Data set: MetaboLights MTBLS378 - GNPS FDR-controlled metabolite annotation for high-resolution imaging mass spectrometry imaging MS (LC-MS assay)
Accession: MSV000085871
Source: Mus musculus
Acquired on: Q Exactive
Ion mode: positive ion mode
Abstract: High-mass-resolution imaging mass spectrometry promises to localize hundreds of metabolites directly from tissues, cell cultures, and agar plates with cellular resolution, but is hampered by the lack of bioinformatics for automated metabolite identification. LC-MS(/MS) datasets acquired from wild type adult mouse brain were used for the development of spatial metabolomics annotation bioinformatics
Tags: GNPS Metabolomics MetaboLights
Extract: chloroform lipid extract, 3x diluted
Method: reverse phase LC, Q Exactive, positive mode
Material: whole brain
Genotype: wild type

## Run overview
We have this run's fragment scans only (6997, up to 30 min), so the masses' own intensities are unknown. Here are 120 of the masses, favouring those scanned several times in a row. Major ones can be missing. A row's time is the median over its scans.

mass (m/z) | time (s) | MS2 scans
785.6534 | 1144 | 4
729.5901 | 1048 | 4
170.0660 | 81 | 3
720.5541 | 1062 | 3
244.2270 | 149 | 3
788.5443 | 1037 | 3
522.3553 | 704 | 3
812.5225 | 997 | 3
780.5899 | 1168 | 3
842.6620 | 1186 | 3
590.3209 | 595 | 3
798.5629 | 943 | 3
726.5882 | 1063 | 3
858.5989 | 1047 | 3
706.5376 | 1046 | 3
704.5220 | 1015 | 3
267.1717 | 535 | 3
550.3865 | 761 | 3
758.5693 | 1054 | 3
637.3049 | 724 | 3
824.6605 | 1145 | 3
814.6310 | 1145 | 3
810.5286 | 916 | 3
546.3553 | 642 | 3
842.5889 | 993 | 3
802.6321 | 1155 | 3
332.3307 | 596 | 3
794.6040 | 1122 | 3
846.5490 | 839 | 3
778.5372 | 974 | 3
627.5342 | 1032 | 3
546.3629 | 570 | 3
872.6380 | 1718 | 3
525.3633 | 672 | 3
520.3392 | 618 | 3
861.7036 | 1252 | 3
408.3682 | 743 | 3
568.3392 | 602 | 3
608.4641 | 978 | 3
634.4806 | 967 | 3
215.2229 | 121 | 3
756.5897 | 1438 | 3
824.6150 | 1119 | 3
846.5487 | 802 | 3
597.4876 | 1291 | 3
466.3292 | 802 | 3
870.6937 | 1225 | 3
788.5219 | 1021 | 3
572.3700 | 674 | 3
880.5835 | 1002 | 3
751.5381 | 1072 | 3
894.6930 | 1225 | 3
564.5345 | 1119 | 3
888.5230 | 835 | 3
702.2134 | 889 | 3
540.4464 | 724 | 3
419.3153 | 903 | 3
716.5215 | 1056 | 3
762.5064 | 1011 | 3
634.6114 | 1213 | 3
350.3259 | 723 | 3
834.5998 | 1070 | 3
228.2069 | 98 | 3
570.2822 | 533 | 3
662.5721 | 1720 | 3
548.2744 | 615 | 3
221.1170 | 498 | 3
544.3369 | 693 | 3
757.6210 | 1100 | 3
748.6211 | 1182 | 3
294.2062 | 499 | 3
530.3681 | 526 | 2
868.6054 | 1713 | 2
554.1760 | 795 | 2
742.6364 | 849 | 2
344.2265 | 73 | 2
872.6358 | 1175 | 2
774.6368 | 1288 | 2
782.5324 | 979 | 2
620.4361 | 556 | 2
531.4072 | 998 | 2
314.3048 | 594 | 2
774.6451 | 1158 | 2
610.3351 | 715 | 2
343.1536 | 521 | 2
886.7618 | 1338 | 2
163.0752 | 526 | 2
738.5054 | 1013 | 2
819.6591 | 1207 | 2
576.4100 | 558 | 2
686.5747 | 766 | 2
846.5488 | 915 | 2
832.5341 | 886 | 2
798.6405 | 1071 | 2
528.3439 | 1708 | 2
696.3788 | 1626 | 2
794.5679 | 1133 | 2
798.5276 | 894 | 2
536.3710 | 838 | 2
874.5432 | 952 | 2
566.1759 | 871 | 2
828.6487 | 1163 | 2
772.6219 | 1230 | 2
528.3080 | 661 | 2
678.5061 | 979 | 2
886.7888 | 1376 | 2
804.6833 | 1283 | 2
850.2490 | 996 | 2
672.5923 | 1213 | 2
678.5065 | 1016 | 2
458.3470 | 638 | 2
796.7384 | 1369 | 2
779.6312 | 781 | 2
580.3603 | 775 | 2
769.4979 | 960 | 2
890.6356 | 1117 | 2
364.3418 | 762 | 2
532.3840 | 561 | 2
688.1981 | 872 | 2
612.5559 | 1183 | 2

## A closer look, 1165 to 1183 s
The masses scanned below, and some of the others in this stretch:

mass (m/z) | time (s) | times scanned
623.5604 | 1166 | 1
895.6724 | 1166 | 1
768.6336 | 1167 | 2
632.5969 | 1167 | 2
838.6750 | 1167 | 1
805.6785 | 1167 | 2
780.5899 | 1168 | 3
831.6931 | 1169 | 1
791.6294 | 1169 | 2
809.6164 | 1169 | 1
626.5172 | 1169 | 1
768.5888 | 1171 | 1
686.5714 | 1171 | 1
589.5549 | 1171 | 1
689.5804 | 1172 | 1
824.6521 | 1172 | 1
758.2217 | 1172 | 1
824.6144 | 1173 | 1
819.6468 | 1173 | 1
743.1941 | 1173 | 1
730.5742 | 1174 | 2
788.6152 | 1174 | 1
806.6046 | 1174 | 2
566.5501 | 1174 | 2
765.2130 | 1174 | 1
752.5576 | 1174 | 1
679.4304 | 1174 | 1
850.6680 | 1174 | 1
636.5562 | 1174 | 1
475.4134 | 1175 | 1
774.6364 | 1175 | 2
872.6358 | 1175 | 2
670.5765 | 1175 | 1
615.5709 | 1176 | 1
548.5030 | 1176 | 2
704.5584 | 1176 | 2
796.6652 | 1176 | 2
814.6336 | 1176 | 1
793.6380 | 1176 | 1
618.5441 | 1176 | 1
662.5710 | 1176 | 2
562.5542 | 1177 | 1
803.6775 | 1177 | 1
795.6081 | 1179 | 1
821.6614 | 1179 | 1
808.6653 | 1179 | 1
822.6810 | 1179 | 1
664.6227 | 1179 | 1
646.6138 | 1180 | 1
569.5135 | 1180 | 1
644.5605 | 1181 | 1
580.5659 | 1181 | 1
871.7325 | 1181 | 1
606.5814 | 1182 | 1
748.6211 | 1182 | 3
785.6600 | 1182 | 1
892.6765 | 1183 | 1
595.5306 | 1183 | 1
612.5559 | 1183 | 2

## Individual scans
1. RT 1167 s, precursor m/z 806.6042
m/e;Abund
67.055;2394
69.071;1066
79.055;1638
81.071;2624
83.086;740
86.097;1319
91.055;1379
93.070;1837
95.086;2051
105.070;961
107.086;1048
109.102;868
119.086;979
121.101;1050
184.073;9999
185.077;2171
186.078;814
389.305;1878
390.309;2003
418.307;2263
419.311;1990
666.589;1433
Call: Tentative composition C47H85NO7P+. This scan alone may not settle the call.
Peaks: 67.055 C5H7+; 69.071 C5H9+; 79.055 C6H7+; 81.071 C6H9+; 83.086 C6H11+; 86.097 C5H12N+; 91.055 C7H7+; 93.070 C7H9+; 95.086 C7H11+; 105.070 C8H9+; 107.086 C8H11+; 109.102 C8H13+; 119.086 C9H11+; 121.101 C9H13+; 389.305 C25H41O3+

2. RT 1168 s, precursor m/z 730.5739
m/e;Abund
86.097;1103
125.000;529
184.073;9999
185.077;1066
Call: Composition C41H81NO7P+; not identified further. Class: Glycerophospholipids.
Peaks: 86.097 C5H12N+; 125.000 C2H6O4P+

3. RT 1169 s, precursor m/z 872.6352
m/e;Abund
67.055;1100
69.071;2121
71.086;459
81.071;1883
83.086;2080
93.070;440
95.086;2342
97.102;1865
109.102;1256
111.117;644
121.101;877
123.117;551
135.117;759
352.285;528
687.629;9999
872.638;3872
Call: Lipid: PS 42:2 (C48H90NO10P, [M+H]+).
Peaks: 67.055 C5H7+; 69.071 C5H9+; 71.086 C5H11+; 81.071 C6H9+; 83.086 C6H11+; 93.070 C7H9+; 95.086 C7H11+; 97.102 C7H13+; 109.102 C8H13+; 111.117 C8H15+; 121.101 C9H13+; 123.117 C9H15+; 135.117 C10H15+; 352.285 C21H38NO3+; 687.629 C45H83O4+; 872.638 C48H91NO10P+ (precursor)

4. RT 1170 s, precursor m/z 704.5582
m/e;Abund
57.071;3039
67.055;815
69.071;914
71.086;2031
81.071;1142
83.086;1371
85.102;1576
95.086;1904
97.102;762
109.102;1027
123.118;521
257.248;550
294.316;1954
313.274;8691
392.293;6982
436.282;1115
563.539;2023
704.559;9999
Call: Composition C39H79NO7P+; not identified further. Class: Glycerophospholipids.
Peaks: 57.071 C4H9+; 67.055 C5H7+; 69.071 C5H9+; 71.086 C5H11+; 81.071 C6H9+; 83.086 C6H11+; 85.102 C6H13+; 95.086 C7H11+; 97.102 C7H13+; 109.102 C8H13+; 123.118 C9H15+; 257.248 C16H33O2+; 294.316 C20H40N+; 392.293 C20H43NO4P+; 436.282 C21H43NO6P+; 704.559 C39H79NO7P+ (precursor)

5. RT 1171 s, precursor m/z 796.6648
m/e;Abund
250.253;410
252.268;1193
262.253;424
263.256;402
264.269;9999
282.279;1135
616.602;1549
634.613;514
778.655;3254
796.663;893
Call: hexosylceramide; HexCer 18:1;O2/23:1; C47H89NO8; [M+H]+.
Peaks: 262.253 C18H32N+; 264.269 C18H34N+; 796.663 C47H90NO8+ (precursor)

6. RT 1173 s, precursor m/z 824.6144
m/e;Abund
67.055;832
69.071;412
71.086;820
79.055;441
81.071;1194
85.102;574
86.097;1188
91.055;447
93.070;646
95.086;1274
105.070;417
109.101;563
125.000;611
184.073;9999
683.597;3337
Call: Composition C47H87NO8P+; not identified further.
Peaks: 67.055 C5H7+; 69.071 C5H9+; 71.086 C5H11+; 79.055 C6H7+; 81.071 C6H9+; 85.102 C6H13+; 86.097 C5H12N+; 91.055 C7H7+; 93.070 C7H9+; 95.086 C7H11+; 105.070 C8H9+; 109.101 C8H13+; 125.000 C2H6O4P+

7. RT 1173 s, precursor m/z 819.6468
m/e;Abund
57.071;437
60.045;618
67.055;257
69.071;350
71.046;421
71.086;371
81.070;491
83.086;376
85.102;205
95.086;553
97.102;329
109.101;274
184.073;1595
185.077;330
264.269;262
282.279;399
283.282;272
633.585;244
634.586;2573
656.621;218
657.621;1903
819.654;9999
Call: Low-mass fragments fit 109.101 C8H13+, 97.102 C7H13+, 95.086 C7H11+, 85.102 C6H13+, 83.086 C6H11+, 81.070 C6H9+, 71.086 C5H11+, 69.071 C5H9+, 67.055 C5H7+, 60.045 C2H6NO+, 57.071 C4H9+. No confident formula. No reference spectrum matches.

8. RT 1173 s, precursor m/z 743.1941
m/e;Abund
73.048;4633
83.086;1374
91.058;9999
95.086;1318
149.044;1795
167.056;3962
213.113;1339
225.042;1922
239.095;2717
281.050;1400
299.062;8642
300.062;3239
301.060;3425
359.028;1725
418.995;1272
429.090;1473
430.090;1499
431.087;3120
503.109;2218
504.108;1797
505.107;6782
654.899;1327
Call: Low-mass fragments fit 95.086 C7H11+, 83.086 C6H11+. No confident formula. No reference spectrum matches.

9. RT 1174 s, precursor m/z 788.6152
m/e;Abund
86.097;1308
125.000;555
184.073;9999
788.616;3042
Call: Level 3: PC 36:1 | C44H86NO8P | [M+H]+.
Peaks: 86.097 C5H12N+; 125.000 C2H6O4P+; 788.616 C44H87NO8P+ (precursor)

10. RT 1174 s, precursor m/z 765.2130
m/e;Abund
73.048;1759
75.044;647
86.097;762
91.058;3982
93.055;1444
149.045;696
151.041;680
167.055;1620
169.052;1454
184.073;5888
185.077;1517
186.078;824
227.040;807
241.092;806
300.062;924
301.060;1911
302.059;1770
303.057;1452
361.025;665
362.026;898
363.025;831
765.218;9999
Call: Low-mass fragments fit 93.055 C3H9O3+, 86.097 C5H12N+, 75.044 C3H7O2+. No confident formula. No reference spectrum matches.

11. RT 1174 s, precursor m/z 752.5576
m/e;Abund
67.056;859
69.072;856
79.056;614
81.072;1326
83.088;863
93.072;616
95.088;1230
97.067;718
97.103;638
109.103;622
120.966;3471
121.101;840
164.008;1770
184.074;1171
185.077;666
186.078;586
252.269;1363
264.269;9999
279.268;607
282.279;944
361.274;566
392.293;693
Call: Probably PE O-36:2, C41H80NO7P, as [M+Na]+. Another ion of the same compound would help confirm this.
Peaks: 121.101 C9H13+; 164.008 C2H8NNaO4P+; 186.078 C8H12NO4+; 252.269 C17H34N+; 264.269 C18H34N+; 279.268 C17H36NaO+; 282.279 C18H36NO+

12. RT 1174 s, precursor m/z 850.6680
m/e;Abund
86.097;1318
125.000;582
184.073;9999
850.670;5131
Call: [M+H]+ of PC O-42:5, C50H92NO7P (rule-based lipid annotation).
Peaks: 86.097 C5H12N+; 125.000 C2H6O4P+; 850.670 C50H93NO7P+ (precursor)

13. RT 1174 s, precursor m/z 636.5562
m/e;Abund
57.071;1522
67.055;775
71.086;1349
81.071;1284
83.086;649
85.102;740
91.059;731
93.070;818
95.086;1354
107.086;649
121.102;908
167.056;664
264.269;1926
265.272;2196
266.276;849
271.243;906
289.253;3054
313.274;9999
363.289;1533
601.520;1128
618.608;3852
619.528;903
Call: diacylglycerol; DG 16:0_20:3; C39H70O5; [M+NH4]+. Chain lengths come from the fragments; sn-positions and double-bond positions are open.
Peaks: 57.071 C4H9+; 67.055 C5H7+; 71.086 C5H11+; 81.071 C6H9+; 83.086 C6H11+; 85.102 C6H13+; 93.070 C7H9+; 95.086 C7H11+; 107.086 C8H11+; 121.102 C9H13+; 264.269 C18H34N+; 271.243 C20H31+; 289.253 C20H33O+; 601.520 C39H69O4+ (loss of H2O + NH3)

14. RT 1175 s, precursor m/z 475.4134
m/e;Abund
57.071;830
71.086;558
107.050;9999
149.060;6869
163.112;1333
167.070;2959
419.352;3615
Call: [M+H]+ of C31H54O3; a weak lead is octadecyl 3-(3-tert-butyl-4-hydroxyphenyl)propanoate, CCCCCCCCCCCCCCCCCCOC(=O)CCc1ccc(O)c(C(C)(C)C)c1 or something close to it. Class: Fatty Acyls.
Ranked candidates for C31H54O3 [M+H]+: octadecyl 3-(3-tert-butyl-4-hydroxyphenyl)propanoate, CCCCCCCCCCCCCCCCCCOC(=O)CCc1ccc(O)c(C(C)(C)C)c1, p=18%; tetradecyl 3-(3,5-ditert-butyl-4-hydroxyphenyl)propanoate, CCCCCCCCCCCCCCOC(=O)CCc1cc(C(C)(C)C)c(O)c(C(C)(C)C)c1, p=6%; octadecan-2-yl 3-(3-tert-butyl-4-hydroxyphenyl)propanoate, CCCCCCCCCCCCCCCCC(C)OC(=O)CCc1ccc(O)c(C(C)(C)C)c1, p=4%; octadecyl 3-(2-tert-butyl-4-hydroxyphenyl)propanoate, CCCCCCCCCCCCCCCCCCOC(=O)CCc1ccc(O)cc1C(C)(C)C, p=4%; something else, p=68%
Peaks: 57.071 C4H9+; 71.086 C5H11+; 107.050 C7H7O+; 149.060 C9H9O2+; 163.112 C11H15O+; 167.070 C9H11O3+; 419.352 C27H47O3+ (loss of C4H8)

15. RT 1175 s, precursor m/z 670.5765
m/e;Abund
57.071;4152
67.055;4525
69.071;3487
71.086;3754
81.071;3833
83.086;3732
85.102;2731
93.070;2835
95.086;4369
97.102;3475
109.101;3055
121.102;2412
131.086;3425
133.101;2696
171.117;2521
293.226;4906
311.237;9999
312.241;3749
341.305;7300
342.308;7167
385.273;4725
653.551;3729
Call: Tentative composition C43H76NO4+.
Peaks: 57.071 C4H9+; 67.055 C5H7+; 69.071 C5H9+; 71.086 C5H11+; 81.071 C6H9+; 83.086 C6H11+; 85.102 C6H13+; 93.070 C7H9+; 95.086 C7H11+; 97.102 C7H13+; 109.101 C8H13+; 121.102 C9H13+; 131.086 C10H11+; 133.101 C10H13+; 171.117 C13H15+; 341.305 C21H41O3+; 653.551 C43H73O4+ (loss of NH3)

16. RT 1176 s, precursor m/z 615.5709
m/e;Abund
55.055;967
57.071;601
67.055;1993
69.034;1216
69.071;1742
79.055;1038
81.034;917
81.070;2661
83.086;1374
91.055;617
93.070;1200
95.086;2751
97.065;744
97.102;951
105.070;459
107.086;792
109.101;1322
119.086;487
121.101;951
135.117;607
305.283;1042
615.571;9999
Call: Tentative composition C41H75O3+.
Peaks: 55.055 C4H7+; 57.071 C4H9+; 67.055 C5H7+; 69.034 C4H5O+; 69.071 C5H9+; 79.055 C6H7+; 81.034 C5H5O+; 81.070 C6H9+; 83.086 C6H11+; 91.055 C7H7+; 93.070 C7H9+; 95.086 C7H11+; 97.065 C6H9O+; 97.102 C7H13+; 105.070 C8H9+; 107.086 C8H11+; 109.101 C8H13+; 119.086 C9H11+; 121.101 C9H13+; 135.117 C10H15+; 615.571 C41H75O3+ (precursor)

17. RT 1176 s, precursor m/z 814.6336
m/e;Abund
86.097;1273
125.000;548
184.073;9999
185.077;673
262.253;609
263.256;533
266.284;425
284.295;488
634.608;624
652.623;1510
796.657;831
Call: Lipid: PC 38:2 (C46H88NO8P, [M+H]+). Sum composition; the individual chains are not resolved.
Peaks: 86.097 C5H12N+; 125.000 C2H6O4P+; 266.284 C18H36N+

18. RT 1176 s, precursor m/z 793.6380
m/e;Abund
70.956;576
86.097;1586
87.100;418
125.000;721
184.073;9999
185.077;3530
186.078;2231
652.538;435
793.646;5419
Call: Likely formula C43H86NO8P ([M+NH4]+, ion C43H90N2O8P+).
Peaks: 86.097 C5H12N+; 125.000 C2H6O4P+; 793.646 C43H90N2O8P+ (precursor)

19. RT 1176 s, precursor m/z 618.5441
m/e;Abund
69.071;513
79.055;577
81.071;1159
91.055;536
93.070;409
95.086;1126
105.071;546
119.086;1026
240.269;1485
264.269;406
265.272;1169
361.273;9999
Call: Tentative composition C39H72NO4+.

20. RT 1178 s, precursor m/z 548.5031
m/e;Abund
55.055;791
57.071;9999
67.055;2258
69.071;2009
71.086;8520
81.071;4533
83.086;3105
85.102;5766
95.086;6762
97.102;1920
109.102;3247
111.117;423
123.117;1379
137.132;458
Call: Tentative composition C35H66NO3+.
Peaks: 55.055 C4H7+; 57.071 C4H9+; 67.055 C5H7+; 69.071 C5H9+; 71.086 C5H11+; 81.071 C6H9+; 83.086 C6H11+; 85.102 C6H13+; 95.086 C7H11+; 97.102 C7H13+; 109.102 C8H13+; 111.117 C8H15+; 123.117 C9H15+; 137.132 C10H17+

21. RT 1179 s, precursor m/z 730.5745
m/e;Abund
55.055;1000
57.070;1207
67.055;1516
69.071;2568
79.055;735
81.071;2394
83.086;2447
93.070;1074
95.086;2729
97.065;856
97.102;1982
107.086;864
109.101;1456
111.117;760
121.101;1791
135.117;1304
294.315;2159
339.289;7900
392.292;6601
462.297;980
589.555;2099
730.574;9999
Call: Composition C41H81NO7P+; not identified further.
Peaks: 55.055 C4H7+; 57.070 C4H9+; 67.055 C5H7+; 69.071 C5H9+; 79.055 C6H7+; 81.071 C6H9+; 83.086 C6H11+; 93.070 C7H9+; 95.086 C7H11+; 97.065 C6H9O+; 97.102 C7H13+; 107.086 C8H11+; 109.101 C8H13+; 111.117 C8H15+; 121.101 C9H13+; 135.117 C10H15+; 392.292 C24H40O4+•; 730.574 C41H81NO7P+ (precursor)

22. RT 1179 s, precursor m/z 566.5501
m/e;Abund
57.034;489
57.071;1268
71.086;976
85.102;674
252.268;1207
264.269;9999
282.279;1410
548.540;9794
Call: The fragments point to ceramide: Cer 18:1;O2/18:0, C36H71NO3, [M+H]+.
Peaks: 57.034 C3H5O+; 57.071 C4H9+; 71.086 C5H11+; 85.102 C6H13+; 264.269 C18H34N+; 548.540 C36H70NO2+ (loss of H2O)

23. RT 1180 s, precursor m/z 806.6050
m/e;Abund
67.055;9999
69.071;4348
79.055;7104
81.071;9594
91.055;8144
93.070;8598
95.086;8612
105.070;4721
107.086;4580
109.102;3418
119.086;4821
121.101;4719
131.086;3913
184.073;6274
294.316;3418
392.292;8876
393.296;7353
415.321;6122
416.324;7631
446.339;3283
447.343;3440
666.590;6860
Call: Tentative composition C47H85NO7P+.
Peaks: 67.055 C5H7+; 69.071 C5H9+; 79.055 C6H7+; 81.071 C6H9+; 91.055 C7H7+; 93.070 C7H9+; 95.086 C7H11+; 105.070 C8H9+; 107.086 C8H11+; 109.102 C8H13+; 119.086 C9H11+; 121.101 C9H13+; 131.086 C10H11+; 294.316 C20H40N+; 392.292 C20H43NO4P+; 446.339 C28H46O4+•

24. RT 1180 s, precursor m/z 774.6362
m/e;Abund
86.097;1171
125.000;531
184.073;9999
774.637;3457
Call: [M+H]+ of PC O-36:1, C44H88NO7P (rule-based lipid annotation).
Peaks: 86.097 C5H12N+; 125.000 C2H6O4P+; 774.637 C44H89NO7P+ (precursor)

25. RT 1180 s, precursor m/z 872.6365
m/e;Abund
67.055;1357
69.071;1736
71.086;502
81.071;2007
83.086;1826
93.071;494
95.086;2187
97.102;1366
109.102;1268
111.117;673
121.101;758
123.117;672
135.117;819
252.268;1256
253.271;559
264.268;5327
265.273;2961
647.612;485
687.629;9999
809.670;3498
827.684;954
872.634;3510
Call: phosphatidylserine; PS 42:2; C48H90NO10P; [M+H]+. Sum composition; the individual chains are not resolved.
Peaks: 67.055 C5H7+; 69.071 C5H9+; 71.086 C5H11+; 81.071 C6H9+; 83.086 C6H11+; 93.071 C7H9+; 95.086 C7H11+; 97.102 C7H13+; 109.102 C8H13+; 111.117 C8H15+; 121.101 C9H13+; 123.117 C9H15+; 135.117 C10H15+; 647.612 C39H84O4P+; 687.629 C45H83O4+; 872.634 C48H91NO10P+ (precursor)

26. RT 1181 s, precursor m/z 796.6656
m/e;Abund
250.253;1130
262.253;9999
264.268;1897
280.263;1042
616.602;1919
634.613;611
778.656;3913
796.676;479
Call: Tentatively the lipid HexCer 41:2;O2 (C47H89NO8, [M+H]+).
Peaks: 262.253 C18H32N+; 778.656 C47H88NO7+ (loss of H2O); 796.676 C47H90NO8+ (precursor)

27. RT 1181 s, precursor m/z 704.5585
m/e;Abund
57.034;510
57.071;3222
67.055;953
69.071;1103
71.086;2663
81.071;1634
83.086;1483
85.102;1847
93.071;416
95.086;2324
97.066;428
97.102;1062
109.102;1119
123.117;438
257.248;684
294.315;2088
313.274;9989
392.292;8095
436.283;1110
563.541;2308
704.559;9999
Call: Composition C39H79NO7P+; not identified further. Class: Glycerophospholipids.
Peaks: 57.034 C3H5O+; 57.071 C4H9+; 67.055 C5H7+; 69.071 C5H9+; 71.086 C5H11+; 81.071 C6H9+; 83.086 C6H11+; 85.102 C6H13+; 93.071 C7H9+; 95.086 C7H11+; 97.066 C6H9O+; 97.102 C7H13+; 109.102 C8H13+; 123.117 C9H15+; 257.248 C16H33O2+; 294.315 C20H40N+; 436.283 C21H43NO6P+; 563.541 C37H71O3+; 704.559 C39H79NO7P+ (precursor)

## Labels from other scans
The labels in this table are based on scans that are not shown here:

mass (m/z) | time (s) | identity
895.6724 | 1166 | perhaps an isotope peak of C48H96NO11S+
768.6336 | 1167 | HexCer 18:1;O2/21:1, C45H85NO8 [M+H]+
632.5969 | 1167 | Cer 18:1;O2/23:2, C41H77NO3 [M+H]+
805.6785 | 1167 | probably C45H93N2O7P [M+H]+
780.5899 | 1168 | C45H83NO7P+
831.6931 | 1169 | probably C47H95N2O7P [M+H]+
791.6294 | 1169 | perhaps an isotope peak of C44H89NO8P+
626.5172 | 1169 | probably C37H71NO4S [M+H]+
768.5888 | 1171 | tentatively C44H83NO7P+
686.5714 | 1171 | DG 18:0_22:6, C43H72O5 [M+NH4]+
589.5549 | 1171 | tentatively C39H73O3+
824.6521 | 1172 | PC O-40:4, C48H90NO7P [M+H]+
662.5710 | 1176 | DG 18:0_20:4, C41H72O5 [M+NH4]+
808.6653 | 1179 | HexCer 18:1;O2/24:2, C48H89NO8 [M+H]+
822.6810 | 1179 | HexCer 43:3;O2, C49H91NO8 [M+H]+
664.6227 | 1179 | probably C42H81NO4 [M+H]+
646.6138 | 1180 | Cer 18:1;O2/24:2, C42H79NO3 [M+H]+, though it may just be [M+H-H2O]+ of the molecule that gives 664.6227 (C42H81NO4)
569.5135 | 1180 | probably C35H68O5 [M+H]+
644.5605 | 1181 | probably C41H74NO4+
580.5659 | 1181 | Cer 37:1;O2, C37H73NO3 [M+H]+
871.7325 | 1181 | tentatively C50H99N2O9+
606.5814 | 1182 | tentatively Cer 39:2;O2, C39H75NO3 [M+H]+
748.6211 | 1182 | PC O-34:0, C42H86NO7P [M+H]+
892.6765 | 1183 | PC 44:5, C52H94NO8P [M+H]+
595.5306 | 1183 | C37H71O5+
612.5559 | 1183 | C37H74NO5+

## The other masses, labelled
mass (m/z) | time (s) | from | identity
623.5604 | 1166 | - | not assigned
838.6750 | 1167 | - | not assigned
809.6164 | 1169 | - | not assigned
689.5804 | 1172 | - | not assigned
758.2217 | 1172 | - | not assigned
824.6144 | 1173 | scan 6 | C47H87NO8P+
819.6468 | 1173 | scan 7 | not assigned
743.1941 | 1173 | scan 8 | not assigned
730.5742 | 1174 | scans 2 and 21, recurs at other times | C41H81NO7P+ (perhaps background, or a peak's tail)
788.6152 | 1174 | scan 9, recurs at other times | PC 36:1, C44H86NO8P [M+H]+ (perhaps background, or a peak's tail)
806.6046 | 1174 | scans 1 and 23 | tentatively C47H85NO7P+
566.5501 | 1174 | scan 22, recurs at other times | Cer 18:1;O2/18:0, C36H71NO3 [M+H]+ (perhaps background, or a peak's tail)
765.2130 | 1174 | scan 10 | not assigned
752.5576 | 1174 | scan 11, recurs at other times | likely PE O-36:2, C41H80NO7P [M+Na]+ (perhaps background, or a peak's tail)
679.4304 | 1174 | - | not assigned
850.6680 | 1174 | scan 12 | PC O-42:5, C50H92NO7P [M+H]+
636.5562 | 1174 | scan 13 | DG 16:0_20:3, C39H70O5 [M+NH4]+
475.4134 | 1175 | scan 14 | tentatively octadecyl 3-(3-tert-butyl-4-hydroxyphenyl)propanoate or an isomer, C31H54O3 [M+H]+, usually a lab contaminant
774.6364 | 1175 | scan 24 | PC O-36:1, C44H88NO7P [M+H]+
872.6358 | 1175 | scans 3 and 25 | PS 42:2, C48H90NO10P [M+H]+
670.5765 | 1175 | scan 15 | tentatively C43H76NO4+
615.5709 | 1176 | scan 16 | tentatively C41H75O3+
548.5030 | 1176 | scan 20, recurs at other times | tentatively C35H66NO3+ (perhaps background, or a peak's tail)
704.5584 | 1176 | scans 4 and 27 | C39H79NO7P+
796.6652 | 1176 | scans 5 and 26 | HexCer 18:1;O2/23:1, C47H89NO8 [M+H]+
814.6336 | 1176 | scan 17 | PC 38:2, C46H88NO8P [M+H]+
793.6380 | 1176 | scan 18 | probably C43H86NO8P [M+NH4]+
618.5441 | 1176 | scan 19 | tentatively C39H72NO4+
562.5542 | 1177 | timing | probably [M+H-H2O]+ of the molecule that gives 580.5659 (Cer 37:1;O2)
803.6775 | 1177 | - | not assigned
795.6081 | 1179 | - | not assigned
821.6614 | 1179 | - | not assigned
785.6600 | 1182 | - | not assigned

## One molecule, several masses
- At 1181 s, 2 masses probably come from one molecule, Cer 37:1;O2 (C37H73NO3): 580.5659 [M+H]+ and 562.5542 [M+H-H2O]+.